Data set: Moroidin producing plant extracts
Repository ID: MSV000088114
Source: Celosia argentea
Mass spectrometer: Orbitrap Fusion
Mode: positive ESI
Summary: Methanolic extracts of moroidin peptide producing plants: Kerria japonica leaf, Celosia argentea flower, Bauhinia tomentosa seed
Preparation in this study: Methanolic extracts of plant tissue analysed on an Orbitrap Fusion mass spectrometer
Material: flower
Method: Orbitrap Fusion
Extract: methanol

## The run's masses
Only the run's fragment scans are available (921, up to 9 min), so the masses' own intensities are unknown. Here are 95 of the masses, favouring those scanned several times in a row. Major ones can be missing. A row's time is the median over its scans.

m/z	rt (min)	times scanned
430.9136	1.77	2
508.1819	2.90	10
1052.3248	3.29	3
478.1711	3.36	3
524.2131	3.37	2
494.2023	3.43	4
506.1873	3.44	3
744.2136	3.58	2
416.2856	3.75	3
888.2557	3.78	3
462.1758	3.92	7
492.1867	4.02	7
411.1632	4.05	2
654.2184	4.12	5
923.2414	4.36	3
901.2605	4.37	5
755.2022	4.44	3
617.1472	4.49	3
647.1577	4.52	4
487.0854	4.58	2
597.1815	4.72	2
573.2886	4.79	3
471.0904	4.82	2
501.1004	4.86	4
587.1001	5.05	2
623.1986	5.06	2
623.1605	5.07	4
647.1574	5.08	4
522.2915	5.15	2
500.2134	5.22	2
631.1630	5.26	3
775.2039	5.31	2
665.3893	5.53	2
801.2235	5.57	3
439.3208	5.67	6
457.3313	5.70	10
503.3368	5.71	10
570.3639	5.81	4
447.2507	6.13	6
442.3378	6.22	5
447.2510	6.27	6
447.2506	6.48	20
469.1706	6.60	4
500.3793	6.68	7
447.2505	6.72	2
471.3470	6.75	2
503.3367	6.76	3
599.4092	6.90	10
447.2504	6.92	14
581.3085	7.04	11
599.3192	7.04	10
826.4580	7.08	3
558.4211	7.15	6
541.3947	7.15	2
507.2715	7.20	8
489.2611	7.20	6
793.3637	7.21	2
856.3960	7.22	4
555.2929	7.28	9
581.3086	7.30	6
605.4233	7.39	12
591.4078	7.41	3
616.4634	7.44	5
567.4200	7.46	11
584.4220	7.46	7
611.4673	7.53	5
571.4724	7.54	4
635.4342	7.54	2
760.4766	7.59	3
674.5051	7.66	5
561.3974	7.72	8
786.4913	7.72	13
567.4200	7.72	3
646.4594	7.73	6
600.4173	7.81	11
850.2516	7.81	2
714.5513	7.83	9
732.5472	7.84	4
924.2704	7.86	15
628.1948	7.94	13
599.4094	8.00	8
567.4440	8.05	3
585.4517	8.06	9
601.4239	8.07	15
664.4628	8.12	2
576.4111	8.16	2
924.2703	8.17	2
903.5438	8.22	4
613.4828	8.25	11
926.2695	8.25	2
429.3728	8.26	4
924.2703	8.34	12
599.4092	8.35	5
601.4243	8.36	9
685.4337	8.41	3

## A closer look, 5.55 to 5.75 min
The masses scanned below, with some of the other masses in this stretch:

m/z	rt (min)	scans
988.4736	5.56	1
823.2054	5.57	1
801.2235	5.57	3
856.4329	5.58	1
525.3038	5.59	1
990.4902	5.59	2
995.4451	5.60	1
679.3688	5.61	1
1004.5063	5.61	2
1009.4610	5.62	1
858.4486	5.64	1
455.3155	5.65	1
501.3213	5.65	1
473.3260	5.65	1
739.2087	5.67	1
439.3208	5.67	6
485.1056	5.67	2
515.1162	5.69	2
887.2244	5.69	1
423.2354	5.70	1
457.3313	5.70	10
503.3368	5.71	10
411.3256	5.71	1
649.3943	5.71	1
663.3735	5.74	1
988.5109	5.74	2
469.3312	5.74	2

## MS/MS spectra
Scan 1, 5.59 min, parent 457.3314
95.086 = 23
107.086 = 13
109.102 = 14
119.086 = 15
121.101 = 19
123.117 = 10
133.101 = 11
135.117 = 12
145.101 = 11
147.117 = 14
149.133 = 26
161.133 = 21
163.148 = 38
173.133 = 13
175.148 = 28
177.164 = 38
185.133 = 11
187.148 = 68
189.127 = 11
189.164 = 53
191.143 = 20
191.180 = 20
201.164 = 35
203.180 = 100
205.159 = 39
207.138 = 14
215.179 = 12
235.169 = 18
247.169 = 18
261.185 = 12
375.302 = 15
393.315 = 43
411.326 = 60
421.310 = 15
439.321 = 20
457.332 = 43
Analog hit: Maslinic acid | CC1(C)CCC2(C(=O)O)CCC3(C)C(=CCC4C5(C)CC(O)C(O)C(C)(C)C5CCC43C)C2C1 | [M+H]+ | delta -16.0313 | -CH4. (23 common, 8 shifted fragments) That gives C29H44O4 ([M+H]+). Treat the relationship as a lead only.
Assigned peaks:
457.332: C29H45O4+ (precursor)
421.310: C29H41O2+
411.326: C28H43O2+
393.315: C28H41O+
215.179: C16H23+
205.159: C14H21O+
203.180: C15H23+
201.164: C15H21+
191.180: C14H23+
191.143: C13H19O+
189.164: C14H21+
189.127: C13H17O+
187.148: C14H19+
185.133: C14H17+
177.164: C13H21+
175.148: C13H19+
173.133: C13H17+
163.148: C12H19+
161.133: C12H17+
149.133: C11H17+
147.117: C11H15+
145.101: C11H13+
135.117: C10H15+
133.101: C10H13+
123.117: C9H15+
121.101: C9H13+
119.086: C9H11+
109.102: C8H13+
107.086: C8H11+
95.086: C7H11+

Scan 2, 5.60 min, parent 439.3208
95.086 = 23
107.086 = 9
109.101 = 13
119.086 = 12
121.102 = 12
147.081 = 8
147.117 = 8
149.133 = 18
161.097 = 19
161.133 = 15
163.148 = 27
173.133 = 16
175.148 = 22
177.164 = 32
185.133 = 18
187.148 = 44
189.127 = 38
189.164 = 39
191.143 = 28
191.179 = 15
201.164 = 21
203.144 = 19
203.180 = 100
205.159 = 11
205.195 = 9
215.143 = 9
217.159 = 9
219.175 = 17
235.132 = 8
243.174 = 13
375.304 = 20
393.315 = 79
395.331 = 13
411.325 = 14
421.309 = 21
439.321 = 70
Elutes with scan 1, and the two masses fit one molecule, C29H44O4, as [M+H]+ there and [M+H-H2O]+ here. That would make the ion C29H43O3+.
Assigned peaks:
439.321: C29H43O3+ (precursor)
421.309: C29H41O2+
411.325: C28H43O2+
395.331: C28H43O+
393.315: C28H41O+
375.304: C28H39+
243.174: C17H23O+
235.132: C14H19O3+
219.175: C15H23O+
217.159: C15H21O+
215.143: C15H19O+
205.195: C15H25+
205.159: C14H21O+
203.180: C15H23+
203.144: C14H19O+
201.164: C15H21+
191.179: C14H23+
191.143: C13H19O+
189.164: C14H21+
189.127: C13H17O+
187.148: C14H19+
185.133: C14H17+
177.164: C13H21+
175.148: C13H19+
173.133: C13H17+
163.148: C12H19+
161.133: C12H17+
161.097: C11H13O+
149.133: C11H17+
147.117: C11H15+
147.081: C10H11O+
121.102: C9H13+
119.086: C9H11+
109.101: C8H13+
107.086: C8H11+
95.086: C7H11+

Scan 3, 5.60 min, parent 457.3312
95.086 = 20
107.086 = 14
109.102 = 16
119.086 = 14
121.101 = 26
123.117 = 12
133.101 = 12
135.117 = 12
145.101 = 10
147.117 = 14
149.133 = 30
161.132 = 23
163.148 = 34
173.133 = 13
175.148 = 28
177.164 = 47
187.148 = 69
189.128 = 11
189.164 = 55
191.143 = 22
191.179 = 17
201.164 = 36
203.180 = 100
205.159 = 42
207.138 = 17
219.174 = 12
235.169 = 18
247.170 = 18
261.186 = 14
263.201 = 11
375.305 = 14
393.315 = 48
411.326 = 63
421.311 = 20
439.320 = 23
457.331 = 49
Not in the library, but it fragments like Maslinic acid (CC1(C)CCC2(C(=O)O)CCC3(C)C(=CCC4C5(C)CC(O)C(O)C(C)(C)C5CCC43C)C2C1) offset by -16.0313 = -CH4. 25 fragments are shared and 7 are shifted. So [M+H]+ of C29H44O4. The formula is firmer than the structure.
Assigned peaks:
457.331: C29H45O4+ (precursor)
421.311: C29H41O2+
411.326: C28H43O2+
393.315: C28H41O+
375.305: C28H39+
219.174: C15H23O+
205.159: C14H21O+
203.180: C15H23+
201.164: C15H21+
191.179: C14H23+
191.143: C13H19O+
189.164: C14H21+
189.128: C13H17O+
187.148: C14H19+
177.164: C13H21+
175.148: C13H19+
173.133: C13H17+
163.148: C12H19+
161.132: C12H17+
149.133: C11H17+
147.117: C11H15+
145.101: C11H13+
135.117: C10H15+
133.101: C10H13+
123.117: C9H15+
121.101: C9H13+
119.086: C9H11+
109.102: C8H13+
107.086: C8H11+
95.086: C7H11+

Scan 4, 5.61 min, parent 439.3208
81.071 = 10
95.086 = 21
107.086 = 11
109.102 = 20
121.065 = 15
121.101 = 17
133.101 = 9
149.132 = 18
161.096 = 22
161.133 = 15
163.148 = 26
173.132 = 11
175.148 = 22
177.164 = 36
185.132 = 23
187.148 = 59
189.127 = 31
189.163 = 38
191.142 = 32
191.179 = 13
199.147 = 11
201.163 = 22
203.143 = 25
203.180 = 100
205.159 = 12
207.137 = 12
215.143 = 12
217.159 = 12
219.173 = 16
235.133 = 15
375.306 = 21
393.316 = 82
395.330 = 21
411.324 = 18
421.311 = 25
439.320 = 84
Comes out with scan 1, and together they fit one molecule, C29H44O4, as [M+H]+ there and [M+H-H2O]+ here. The ion is then C29H43O3+.
Assigned peaks:
439.320: C29H43O3+ (precursor)
421.311: C29H41O2+
393.316: C28H41O+
235.133: C14H19O3+
217.159: C15H21O+
215.143: C15H19O+
207.137: C13H19O2+
205.159: C14H21O+
203.180: C15H23+
203.143: C14H19O+
201.163: C15H21+
199.147: C15H19+
191.179: C14H23+
191.142: C13H19O+
189.163: C14H21+
189.127: C13H17O+
187.148: C14H19+
185.132: C14H17+
177.164: C13H21+
175.148: C13H19+
173.132: C13H17+
163.148: C12H19+
161.133: C12H17+
161.096: C11H13O+
149.132: C11H17+
133.101: C10H13+
121.101: C9H13+
121.065: C8H9O+
109.102: C8H13+
107.086: C8H11+
95.086: C7H11+
81.071: C6H9+

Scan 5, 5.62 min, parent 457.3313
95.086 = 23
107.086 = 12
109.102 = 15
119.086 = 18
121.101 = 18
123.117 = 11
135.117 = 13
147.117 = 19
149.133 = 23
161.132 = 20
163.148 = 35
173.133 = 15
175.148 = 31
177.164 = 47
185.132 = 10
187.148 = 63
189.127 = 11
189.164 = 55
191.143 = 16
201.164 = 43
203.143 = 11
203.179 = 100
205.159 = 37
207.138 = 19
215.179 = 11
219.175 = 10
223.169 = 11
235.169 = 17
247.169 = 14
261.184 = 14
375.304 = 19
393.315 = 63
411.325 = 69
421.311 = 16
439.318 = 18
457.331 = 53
Level 3: related to the [M+H]+ ion of Maslinic acid, CC1(C)CCC2(C(=O)O)CCC3(C)C(=CCC4C5(C)CC(O)C(O)C(C)(C)C5CCC43C)C2C1, with -CH4 (-16.0313 Da). (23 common, 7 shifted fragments) Likely C29H44O4, observed as [M+H]+. The formula is firmer than the structure.
Assigned peaks:
457.331: C29H45O4+ (precursor)
421.311: C29H41O2+
411.325: C28H43O2+
393.315: C28H41O+
219.175: C15H23O+
215.179: C16H23+
205.159: C14H21O+
203.179: C15H23+
203.143: C14H19O+
201.164: C15H21+
191.143: C13H19O+
189.164: C14H21+
189.127: C13H17O+
187.148: C14H19+
185.132: C14H17+
177.164: C13H21+
175.148: C13H19+
173.133: C13H17+
163.148: C12H19+
161.132: C12H17+
149.133: C11H17+
147.117: C11H15+
135.117: C10H15+
123.117: C9H15+
121.101: C9H13+
119.086: C9H11+
109.102: C8H13+
107.086: C8H11+
95.086: C7H11+

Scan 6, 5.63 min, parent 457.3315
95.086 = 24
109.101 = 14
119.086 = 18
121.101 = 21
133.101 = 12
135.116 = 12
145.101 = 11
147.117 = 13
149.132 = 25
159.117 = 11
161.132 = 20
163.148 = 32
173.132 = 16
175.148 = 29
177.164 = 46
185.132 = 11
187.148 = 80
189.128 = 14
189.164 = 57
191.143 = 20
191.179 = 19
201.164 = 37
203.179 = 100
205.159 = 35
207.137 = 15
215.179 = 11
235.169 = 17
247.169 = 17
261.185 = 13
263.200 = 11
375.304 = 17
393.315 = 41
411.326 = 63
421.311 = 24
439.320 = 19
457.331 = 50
Level 3: related to the [M+H]+ ion of Maslinic acid, CC1(C)CCC2(C(=O)O)CCC3(C)C(=CCC4C5(C)CC(O)C(O)C(C)(C)C5CCC43C)C2C1, with -CH4 (-16.0313 Da). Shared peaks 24, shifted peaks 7. Formula C29H44O4, [M+H]+. The scaffold is a hypothesis.
Assigned peaks:
457.331: C29H45O4+ (precursor)
421.311: C29H41O2+
411.326: C28H43O2+
393.315: C28H41O+
375.304: C28H39+
215.179: C16H23+
205.159: C14H21O+
203.179: C15H23+
201.164: C15H21+
191.179: C14H23+
191.143: C13H19O+
189.164: C14H21+
189.128: C13H17O+
187.148: C14H19+
185.132: C14H17+
177.164: C13H21+
175.148: C13H19+
173.132: C13H17+
163.148: C12H19+
161.132: C12H17+
159.117: C12H15+
149.132: C11H17+
147.117: C11H15+
145.101: C11H13+
135.116: C10H15+
133.101: C10H13+
121.101: C9H13+
119.086: C9H11+
109.101: C8H13+
95.086: C7H11+

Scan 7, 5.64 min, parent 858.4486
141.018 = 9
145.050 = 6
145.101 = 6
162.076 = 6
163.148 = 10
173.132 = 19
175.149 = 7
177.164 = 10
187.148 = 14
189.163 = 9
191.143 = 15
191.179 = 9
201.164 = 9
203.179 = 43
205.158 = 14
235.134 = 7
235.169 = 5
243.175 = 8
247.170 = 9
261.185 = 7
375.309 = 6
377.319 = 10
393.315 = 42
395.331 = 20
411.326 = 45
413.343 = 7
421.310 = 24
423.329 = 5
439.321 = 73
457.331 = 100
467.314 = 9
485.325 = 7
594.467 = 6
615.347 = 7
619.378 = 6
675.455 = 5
[M+NH4]+ of C42H64O17; a weak lead is CC1(C)CCC2(C(=O)OC3OC(CO)C(O)C(O)C3O)CCC3(C)C(=CCC4C5(C)CC(O)C(OC6OC(C(=O)O)C(O)C(O)C6O)C(C)(C(=O)O)C5CCC43C)C2C1 or something close to it. (p = 0.52).
Assigned peaks:
485.325: C30H45O5+
457.331: C29H45O4+
439.321: C29H43O3+
421.310: C29H41O2+
413.343: C28H45O2+
411.326: C28H43O2+
395.331: C28H43O+
393.315: C28H41O+
377.319: C28H41+
261.185: C17H25O2+
247.170: C16H23O2+
243.175: C17H23O+
235.169: C15H23O2+
235.134: C14H19O3+
205.158: C14H21O+
203.179: C15H23+
201.164: C15H21+
191.179: C14H23+
191.143: C13H19O+
189.163: C14H21+
187.148: C14H19+
177.164: C13H21+
175.149: C13H19+
173.132: C13H17+
163.148: C12H19+
162.076: C6H12NO4+
145.101: C11H13+
145.050: C6H9O4+
141.018: C6H5O4+

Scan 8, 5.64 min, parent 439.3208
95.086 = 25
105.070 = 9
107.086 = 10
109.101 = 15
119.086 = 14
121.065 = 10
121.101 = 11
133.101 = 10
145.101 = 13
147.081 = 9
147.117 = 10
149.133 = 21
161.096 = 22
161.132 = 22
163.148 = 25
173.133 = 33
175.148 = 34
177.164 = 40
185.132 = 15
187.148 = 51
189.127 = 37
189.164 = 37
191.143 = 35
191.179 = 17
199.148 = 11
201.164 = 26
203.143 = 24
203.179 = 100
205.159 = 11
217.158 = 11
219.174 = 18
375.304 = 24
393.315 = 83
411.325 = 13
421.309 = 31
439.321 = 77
Appears at about the same time as scan 1, and together they fit one molecule, C29H44O4, as [M+H]+ there and [M+H-H2O]+ here. The ion is then C29H43O3+.
Assigned peaks:
439.321: C29H43O3+ (precursor)
411.325: C28H43O2+
393.315: C28H41O+
375.304: C28H39+
219.174: C15H23O+
217.158: C15H21O+
205.159: C14H21O+
203.179: C15H23+
203.143: C14H19O+
201.164: C15H21+
199.148: C15H19+
191.179: C14H23+
191.143: C13H19O+
189.164: C14H21+
189.127: C13H17O+
187.148: C14H19+
185.132: C14H17+
177.164: C13H21+
175.148: C13H19+
173.133: C13H17+
163.148: C12H19+
161.132: C12H17+
161.096: C11H13O+
149.133: C11H17+
147.117: C11H15+
147.081: C10H11O+
145.101: C11H13+
133.101: C10H13+
121.101: C9H13+
121.065: C8H9O+
119.086: C9H11+
109.101: C8H13+
107.086: C8H11+
105.070: C8H9+
95.086: C7H11+

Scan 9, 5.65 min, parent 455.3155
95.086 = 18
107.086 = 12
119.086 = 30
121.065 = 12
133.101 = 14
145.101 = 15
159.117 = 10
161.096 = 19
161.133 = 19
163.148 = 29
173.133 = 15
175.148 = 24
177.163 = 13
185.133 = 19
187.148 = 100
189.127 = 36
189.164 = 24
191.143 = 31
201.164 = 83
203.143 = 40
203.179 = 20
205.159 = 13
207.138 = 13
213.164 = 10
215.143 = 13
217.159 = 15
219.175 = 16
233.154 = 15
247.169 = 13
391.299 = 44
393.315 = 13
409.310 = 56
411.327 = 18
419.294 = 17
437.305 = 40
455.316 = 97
Ion formula C29H43O4+; adduct and structure open. Possibly formed in the source. (p = 1.00).
Assigned peaks:
455.316: C29H43O4+ (precursor)
437.305: C29H41O3+
419.294: C29H39O2+
411.327: C28H43O2+
409.310: C28H41O2+
393.315: C28H41O+
391.299: C28H39O+
247.169: C16H23O2+
233.154: C15H21O2+
219.175: C15H23O+
217.159: C15H21O+
215.143: C15H19O+
213.164: C16H21+
207.138: C13H19O2+
205.159: C14H21O+
203.179: C15H23+
203.143: C14H19O+
201.164: C15H21+
191.143: C13H19O+
189.164: C14H21+
189.127: C13H17O+
187.148: C14H19+
185.133: C14H17+
177.163: C13H21+
175.148: C13H19+
173.133: C13H17+
163.148: C12H19+
161.133: C12H17+
161.096: C11H13O+
159.117: C12H15+
145.101: C11H13+
133.101: C10H13+
121.065: C8H9O+
119.086: C9H11+
107.086: C8H11+
95.086: C7H11+

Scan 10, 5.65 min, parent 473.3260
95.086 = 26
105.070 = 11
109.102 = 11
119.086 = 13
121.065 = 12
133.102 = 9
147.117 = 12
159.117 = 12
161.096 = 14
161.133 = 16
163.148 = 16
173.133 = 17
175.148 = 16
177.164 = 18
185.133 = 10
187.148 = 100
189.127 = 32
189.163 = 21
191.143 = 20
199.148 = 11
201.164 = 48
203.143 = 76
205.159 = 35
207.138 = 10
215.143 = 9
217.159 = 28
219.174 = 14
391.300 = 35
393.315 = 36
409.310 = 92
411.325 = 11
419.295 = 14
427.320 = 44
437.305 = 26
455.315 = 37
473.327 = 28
Likely formula C29H44O5 ([M+H]+, ion C29H45O5+). (p = 0.87). Likely class: Prenol lipids.
Assigned peaks:
473.327: C29H45O5+ (precursor)
455.315: C29H43O4+
437.305: C29H41O3+
427.320: C28H43O3+
419.295: C29H39O2+
411.325: C28H43O2+
409.310: C28H41O2+
393.315: C28H41O+
391.300: C28H39O+
219.174: C15H23O+
217.159: C15H21O+
215.143: C15H19O+
207.138: C13H19O2+
205.159: C14H21O+
203.143: C14H19O+
201.164: C15H21+
199.148: C15H19+
191.143: C13H19O+
189.163: C14H21+
189.127: C13H17O+
187.148: C14H19+
185.133: C14H17+
177.164: C13H21+
175.148: C13H19+
173.133: C13H17+
163.148: C12H19+
161.133: C12H17+
161.096: C11H13O+
159.117: C12H15+
147.117: C11H15+
133.102: C10H13+
121.065: C8H9O+
119.086: C9H11+
109.102: C8H13+
105.070: C8H9+
95.086: C7H11+

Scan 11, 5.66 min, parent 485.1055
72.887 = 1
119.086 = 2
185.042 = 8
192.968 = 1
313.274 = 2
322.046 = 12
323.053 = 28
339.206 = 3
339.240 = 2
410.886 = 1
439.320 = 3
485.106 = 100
Likely formula C22H22O11 ([M+Na]+, ion C22H22NaO11+). (p = 0.73).
Assigned peaks:
485.106: C22H22NaO11+ (precursor)
323.053: C16H12NaO6+
322.046: C16H11NaO6+•
185.042: C6H10NaO5+
119.086: C9H11+
Candidates for C22H22O11 [M+Na]+, with the chance of each:
Tectoridin, COc1c(OC2OC(CO)C(O)C(O)C2O)cc2occ(-c3ccc(O)cc3)c(=O)c2c1O, p=15%
Homoplantaginin, COc1c(OC2OC(CO)C(O)C(O)C2O)cc2oc(-c3ccc(O)cc3)cc(=O)c2c1O, p=10%
COc1cc(O)c2c(=O)c(-c3ccc(O)cc3OC3OC(CO)C(O)C(O)C3O)coc2c1, p=5%
something else, p=70%

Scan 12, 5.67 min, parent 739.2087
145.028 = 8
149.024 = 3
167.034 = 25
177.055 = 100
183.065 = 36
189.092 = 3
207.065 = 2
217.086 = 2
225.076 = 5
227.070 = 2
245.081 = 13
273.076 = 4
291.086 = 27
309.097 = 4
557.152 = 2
Formula C33H38O19 ([M+H]+), rings plus double bonds: 15. No structure assigned.
Assigned peaks:
309.097: C15H17O7+
291.086: C15H15O6+
245.081: C14H13O4+
225.076: C11H13O5+
183.065: C9H11O4+
177.055: C10H9O3+
167.034: C8H7O4+
145.028: C9H5O2+

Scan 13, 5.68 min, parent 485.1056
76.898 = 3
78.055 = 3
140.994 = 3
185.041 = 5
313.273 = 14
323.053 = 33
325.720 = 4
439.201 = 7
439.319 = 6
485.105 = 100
Likely formula C22H22O11 ([M+Na]+, ion C22H22NaO11+). (p = 0.84).
Assigned peaks:
485.105: C22H22NaO11+ (precursor)
323.053: C16H12NaO6+
185.041: C6H10NaO5+
Candidates for C22H22O11 [M+Na]+, with the chance of each:
Tectoridin, COc1c(OC2OC(CO)C(O)C(O)C2O)cc2occ(-c3ccc(O)cc3)c(=O)c2c1O, p=35%
Homoplantaginin, COc1c(OC2OC(CO)C(O)C(O)C2O)cc2oc(-c3ccc(O)cc3)cc(=O)c2c1O, p=5%
COc1c(OC2OC(CO)C(O)C(O)C2O)cc2occ(-c3cccc(O)c3)c(=O)c2c1O, p=4%
something else, p=56%

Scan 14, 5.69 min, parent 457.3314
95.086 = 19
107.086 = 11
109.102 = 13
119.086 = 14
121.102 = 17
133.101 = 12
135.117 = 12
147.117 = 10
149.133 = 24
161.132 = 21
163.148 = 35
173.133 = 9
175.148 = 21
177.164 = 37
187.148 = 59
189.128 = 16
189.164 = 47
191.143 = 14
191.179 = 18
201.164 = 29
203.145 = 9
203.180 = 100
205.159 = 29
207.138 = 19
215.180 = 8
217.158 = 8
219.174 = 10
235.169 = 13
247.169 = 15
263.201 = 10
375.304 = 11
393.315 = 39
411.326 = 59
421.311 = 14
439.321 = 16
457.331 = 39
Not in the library, but it fragments like Maslinic acid (CC1(C)CCC2(C(=O)O)CCC3(C)C(=CCC4C5(C)CC(O)C(O)C(C)(C)C5CCC43C)C2C1) offset by -16.0313 = -CH4. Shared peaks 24, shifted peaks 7. That gives C29H44O4 ([M+H]+). The formula is firmer than the structure.
Assigned peaks:
457.331: C29H45O4+ (precursor)
421.311: C29H41O2+
411.326: C28H43O2+
393.315: C28H41O+
375.304: C28H39+
219.174: C15H23O+
215.180: C16H23+
205.159: C14H21O+
203.180: C15H23+
201.164: C15H21+
191.179: C14H23+
191.143: C13H19O+
189.164: C14H21+
189.128: C13H17O+
187.148: C14H19+
177.164: C13H21+
175.148: C13H19+
173.133: C13H17+
163.148: C12H19+
161.132: C12H17+
149.133: C11H17+
147.117: C11H15+
135.117: C10H15+
133.101: C10H13+
121.102: C9H13+
119.086: C9H11+
109.102: C8H13+
107.086: C8H11+
95.086: C7H11+

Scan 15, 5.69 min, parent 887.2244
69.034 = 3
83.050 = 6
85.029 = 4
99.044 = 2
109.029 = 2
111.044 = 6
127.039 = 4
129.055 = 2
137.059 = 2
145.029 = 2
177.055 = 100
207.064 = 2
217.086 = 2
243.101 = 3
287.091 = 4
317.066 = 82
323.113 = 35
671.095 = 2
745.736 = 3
Ion formula C41H43O22+; adduct and structure open. (p = 0.96).
Assigned peaks:
323.113: C16H19O7+
317.066: C16H13O7+
287.091: C16H15O5+
177.055: C10H9O3+
127.039: C6H7O3+
111.044: C6H7O2+
85.029: C4H5O2+
83.050: C5H7O+

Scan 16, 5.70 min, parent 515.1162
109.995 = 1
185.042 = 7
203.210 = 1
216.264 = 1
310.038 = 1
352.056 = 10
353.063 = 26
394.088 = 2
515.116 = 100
[M+Na]+ of C23H24O12; a weak lead is Flavoyadorinin A, COc1cc(O)c2c(=O)c(OC3OC(CO)C(O)C(O)C3O)c(-c3ccc(O)c(OC)c3)oc2c1 or something close to it. (p = 0.51). Likely class: Flavonoids.
Assigned peaks:
515.116: C23H24NaO12+ (precursor)
353.063: C17H14NaO7+
352.056: C17H13NaO7+•
185.042: C6H10NaO5+

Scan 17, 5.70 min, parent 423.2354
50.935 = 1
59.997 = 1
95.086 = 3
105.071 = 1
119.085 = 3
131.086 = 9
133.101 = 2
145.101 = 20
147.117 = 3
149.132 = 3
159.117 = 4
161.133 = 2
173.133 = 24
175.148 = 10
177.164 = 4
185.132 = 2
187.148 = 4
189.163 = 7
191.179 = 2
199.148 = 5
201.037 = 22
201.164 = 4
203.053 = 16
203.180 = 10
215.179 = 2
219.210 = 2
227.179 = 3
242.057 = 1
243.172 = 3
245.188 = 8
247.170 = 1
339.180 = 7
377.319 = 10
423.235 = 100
Best ion formula, uncertain: C21H36NaO7+. (p = 0.82).
Assigned peaks:
423.235: C21H36NaO7+ (precursor)
339.180: C18H27O6+
247.170: C16H23O2+
245.188: C15H26NaO+
243.172: C15H24NaO+
227.179: C17H23+
219.210: C16H27+
215.179: C16H23+
203.180: C15H23+
203.053: C6H12NaO6+
201.164: C15H21+
201.037: C6H10NaO6+
199.148: C15H19+
191.179: C14H23+
189.163: C14H21+
187.148: C14H19+
185.132: C14H17+
177.164: C13H21+
175.148: C13H19+
173.133: C13H17+
161.133: C12H17+
159.117: C12H15+
149.132: C11H17+
147.117: C11H15+
145.101: C11H13+
133.101: C10H13+
131.086: C10H11+
119.085: C9H11+
105.071: C8H9+
95.086: C7H11+

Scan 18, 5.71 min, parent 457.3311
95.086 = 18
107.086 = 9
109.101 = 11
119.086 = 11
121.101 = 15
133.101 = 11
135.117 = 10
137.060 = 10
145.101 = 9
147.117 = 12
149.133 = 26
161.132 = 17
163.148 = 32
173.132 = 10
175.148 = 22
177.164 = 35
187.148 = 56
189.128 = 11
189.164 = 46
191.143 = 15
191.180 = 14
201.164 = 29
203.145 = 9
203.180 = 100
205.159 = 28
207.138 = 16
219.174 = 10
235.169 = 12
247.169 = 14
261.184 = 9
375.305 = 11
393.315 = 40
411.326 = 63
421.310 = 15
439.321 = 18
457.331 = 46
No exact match. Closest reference: Maslinic acid, CC1(C)CCC2(C(=O)O)CCC3(C)C(=CCC4C5(C)CC(O)C(O)C(C)(C)C5CCC43C)C2C1 ([M+H]+ 473.3625), shifted by -16.0313 (-CH4). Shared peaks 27, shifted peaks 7. So [M+H]+ of C29H44O4. The scaffold is a hypothesis.
Assigned peaks:
457.331: C29H45O4+ (precursor)
421.310: C29H41O2+
411.326: C28H43O2+
393.315: C28H41O+
375.305: C28H39+
219.174: C15H23O+
205.159: C14H21O+
203.180: C15H23+
201.164: C15H21+
191.180: C14H23+
191.143: C13H19O+
189.164: C14H21+
189.128: C13H17O+
187.148: C14H19+
177.164: C13H21+
175.148: C13H19+
173.132: C13H17+
163.148: C12H19+
161.132: C12H17+
149.133: C11H17+
147.117: C11H15+
145.101: C11H13+
135.117: C10H15+
133.101: C10H13+
121.101: C9H13+
119.086: C9H11+
109.101: C8H13+
107.086: C8H11+
95.086: C7H11+

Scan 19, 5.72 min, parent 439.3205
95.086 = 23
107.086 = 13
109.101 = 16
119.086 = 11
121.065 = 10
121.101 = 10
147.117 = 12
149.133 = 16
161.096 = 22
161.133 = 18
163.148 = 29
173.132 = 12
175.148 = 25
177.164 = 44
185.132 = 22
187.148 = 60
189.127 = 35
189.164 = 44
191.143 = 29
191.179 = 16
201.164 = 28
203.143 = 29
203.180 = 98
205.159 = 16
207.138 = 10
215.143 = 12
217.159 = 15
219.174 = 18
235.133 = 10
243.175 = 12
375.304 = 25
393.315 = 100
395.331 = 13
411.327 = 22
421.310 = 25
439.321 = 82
Comes out with scan 1, and together they fit one molecule, C29H44O4, as [M+H]+ there and [M+H-H2O]+ here. So this ion is probably C29H43O3+.
Assigned peaks:
439.321: C29H43O3+ (precursor)
421.310: C29H41O2+
411.327: C28H43O2+
395.331: C28H43O+
393.315: C28H41O+
375.304: C28H39+
243.175: C17H23O+
235.133: C14H19O3+
219.174: C15H23O+
217.159: C15H21O+
215.143: C15H19O+
207.138: C13H19O2+
205.159: C14H21O+
203.180: C15H23+
203.143: C14H19O+
201.164: C15H21+
191.179: C14H23+
191.143: C13H19O+
189.164: C14H21+
189.127: C13H17O+
187.148: C14H19+
185.132: C14H17+
177.164: C13H21+
175.148: C13H19+
173.132: C13H17+
163.148: C12H19+
161.133: C12H17+
161.096: C11H13O+
149.133: C11H17+
147.117: C11H15+
121.101: C9H13+
121.065: C8H9O+
119.086: C9H11+
109.101: C8H13+
107.086: C8H11+
95.086: C7H11+

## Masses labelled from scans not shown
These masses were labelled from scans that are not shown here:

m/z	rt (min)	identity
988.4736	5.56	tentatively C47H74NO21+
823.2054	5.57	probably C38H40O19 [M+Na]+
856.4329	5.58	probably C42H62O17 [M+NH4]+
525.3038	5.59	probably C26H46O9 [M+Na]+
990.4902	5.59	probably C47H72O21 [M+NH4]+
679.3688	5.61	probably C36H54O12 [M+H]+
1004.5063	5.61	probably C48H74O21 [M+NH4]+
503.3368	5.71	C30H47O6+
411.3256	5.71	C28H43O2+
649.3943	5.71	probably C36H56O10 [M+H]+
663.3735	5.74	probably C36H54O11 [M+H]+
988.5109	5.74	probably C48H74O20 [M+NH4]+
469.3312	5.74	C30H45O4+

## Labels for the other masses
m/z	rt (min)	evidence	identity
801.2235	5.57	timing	probably [M+H]+ of the molecule that gives 823.2054 (C38H40O19)
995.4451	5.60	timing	probably [M+Na]+ of the molecule that gives 990.4902 (C47H72O21)
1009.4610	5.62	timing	probably [M+Na]+ of the molecule that gives 1004.5063 (C48H74O21)
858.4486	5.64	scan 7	tentatively CC1(C)CCC2(C(=O)OC3OC(CO)C(O)C(O)C3O)CCC3(C)C(=CCC4C5(C)CC(O)C(OC6OC(C(=O)O)C(O)C(O)C6O)C(C)(C(=O)O)C5CCC43C)C2C1 or an isomer, C42H64O17 [M+NH4]+
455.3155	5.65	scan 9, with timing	probably [M+H-H2O]+ of the molecule that gives 473.3260 (C29H44O5)
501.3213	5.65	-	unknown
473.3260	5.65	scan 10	probably C29H44O5 [M+H]+
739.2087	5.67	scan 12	probably C33H38O19 [M+H]+
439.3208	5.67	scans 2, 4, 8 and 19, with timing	probably [M+H-H2O]+ of the molecule that gives 457.3313 (C29H44O4)
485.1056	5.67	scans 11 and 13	probably C22H22O11 [M+Na]+
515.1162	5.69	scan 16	tentatively Flavoyadorinin A or an isomer, C23H24O12 [M+Na]+
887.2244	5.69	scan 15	C41H43O22+
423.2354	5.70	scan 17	tentatively C21H36NaO7+
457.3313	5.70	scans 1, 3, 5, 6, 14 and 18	probably C29H44O4 [M+H]+

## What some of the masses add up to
- At 5.57 min, 2 masses probably come from one molecule, C38H40O19: 823.2054 [M+Na]+ and 801.2235 [M+H]+.
- At 5.59 min, 2 masses probably come from one molecule, C47H72O21: 990.4902 [M+NH4]+ and 995.4451 [M+Na]+.
- At 5.61 min, 2 masses probably come from one molecule, C48H74O21: 1004.5063 [M+NH4]+ and 1009.4610 [M+Na]+.
- At 5.65 min, 2 masses probably come from one molecule, C29H44O5: 473.3260 [M+H]+ and 455.3155 [M+H-H2O]+.
- At 5.70 min, 2 masses probably come from one molecule, C29H44O4: 457.3313 [M+H]+ and 439.3208 [M+H-H2O]+.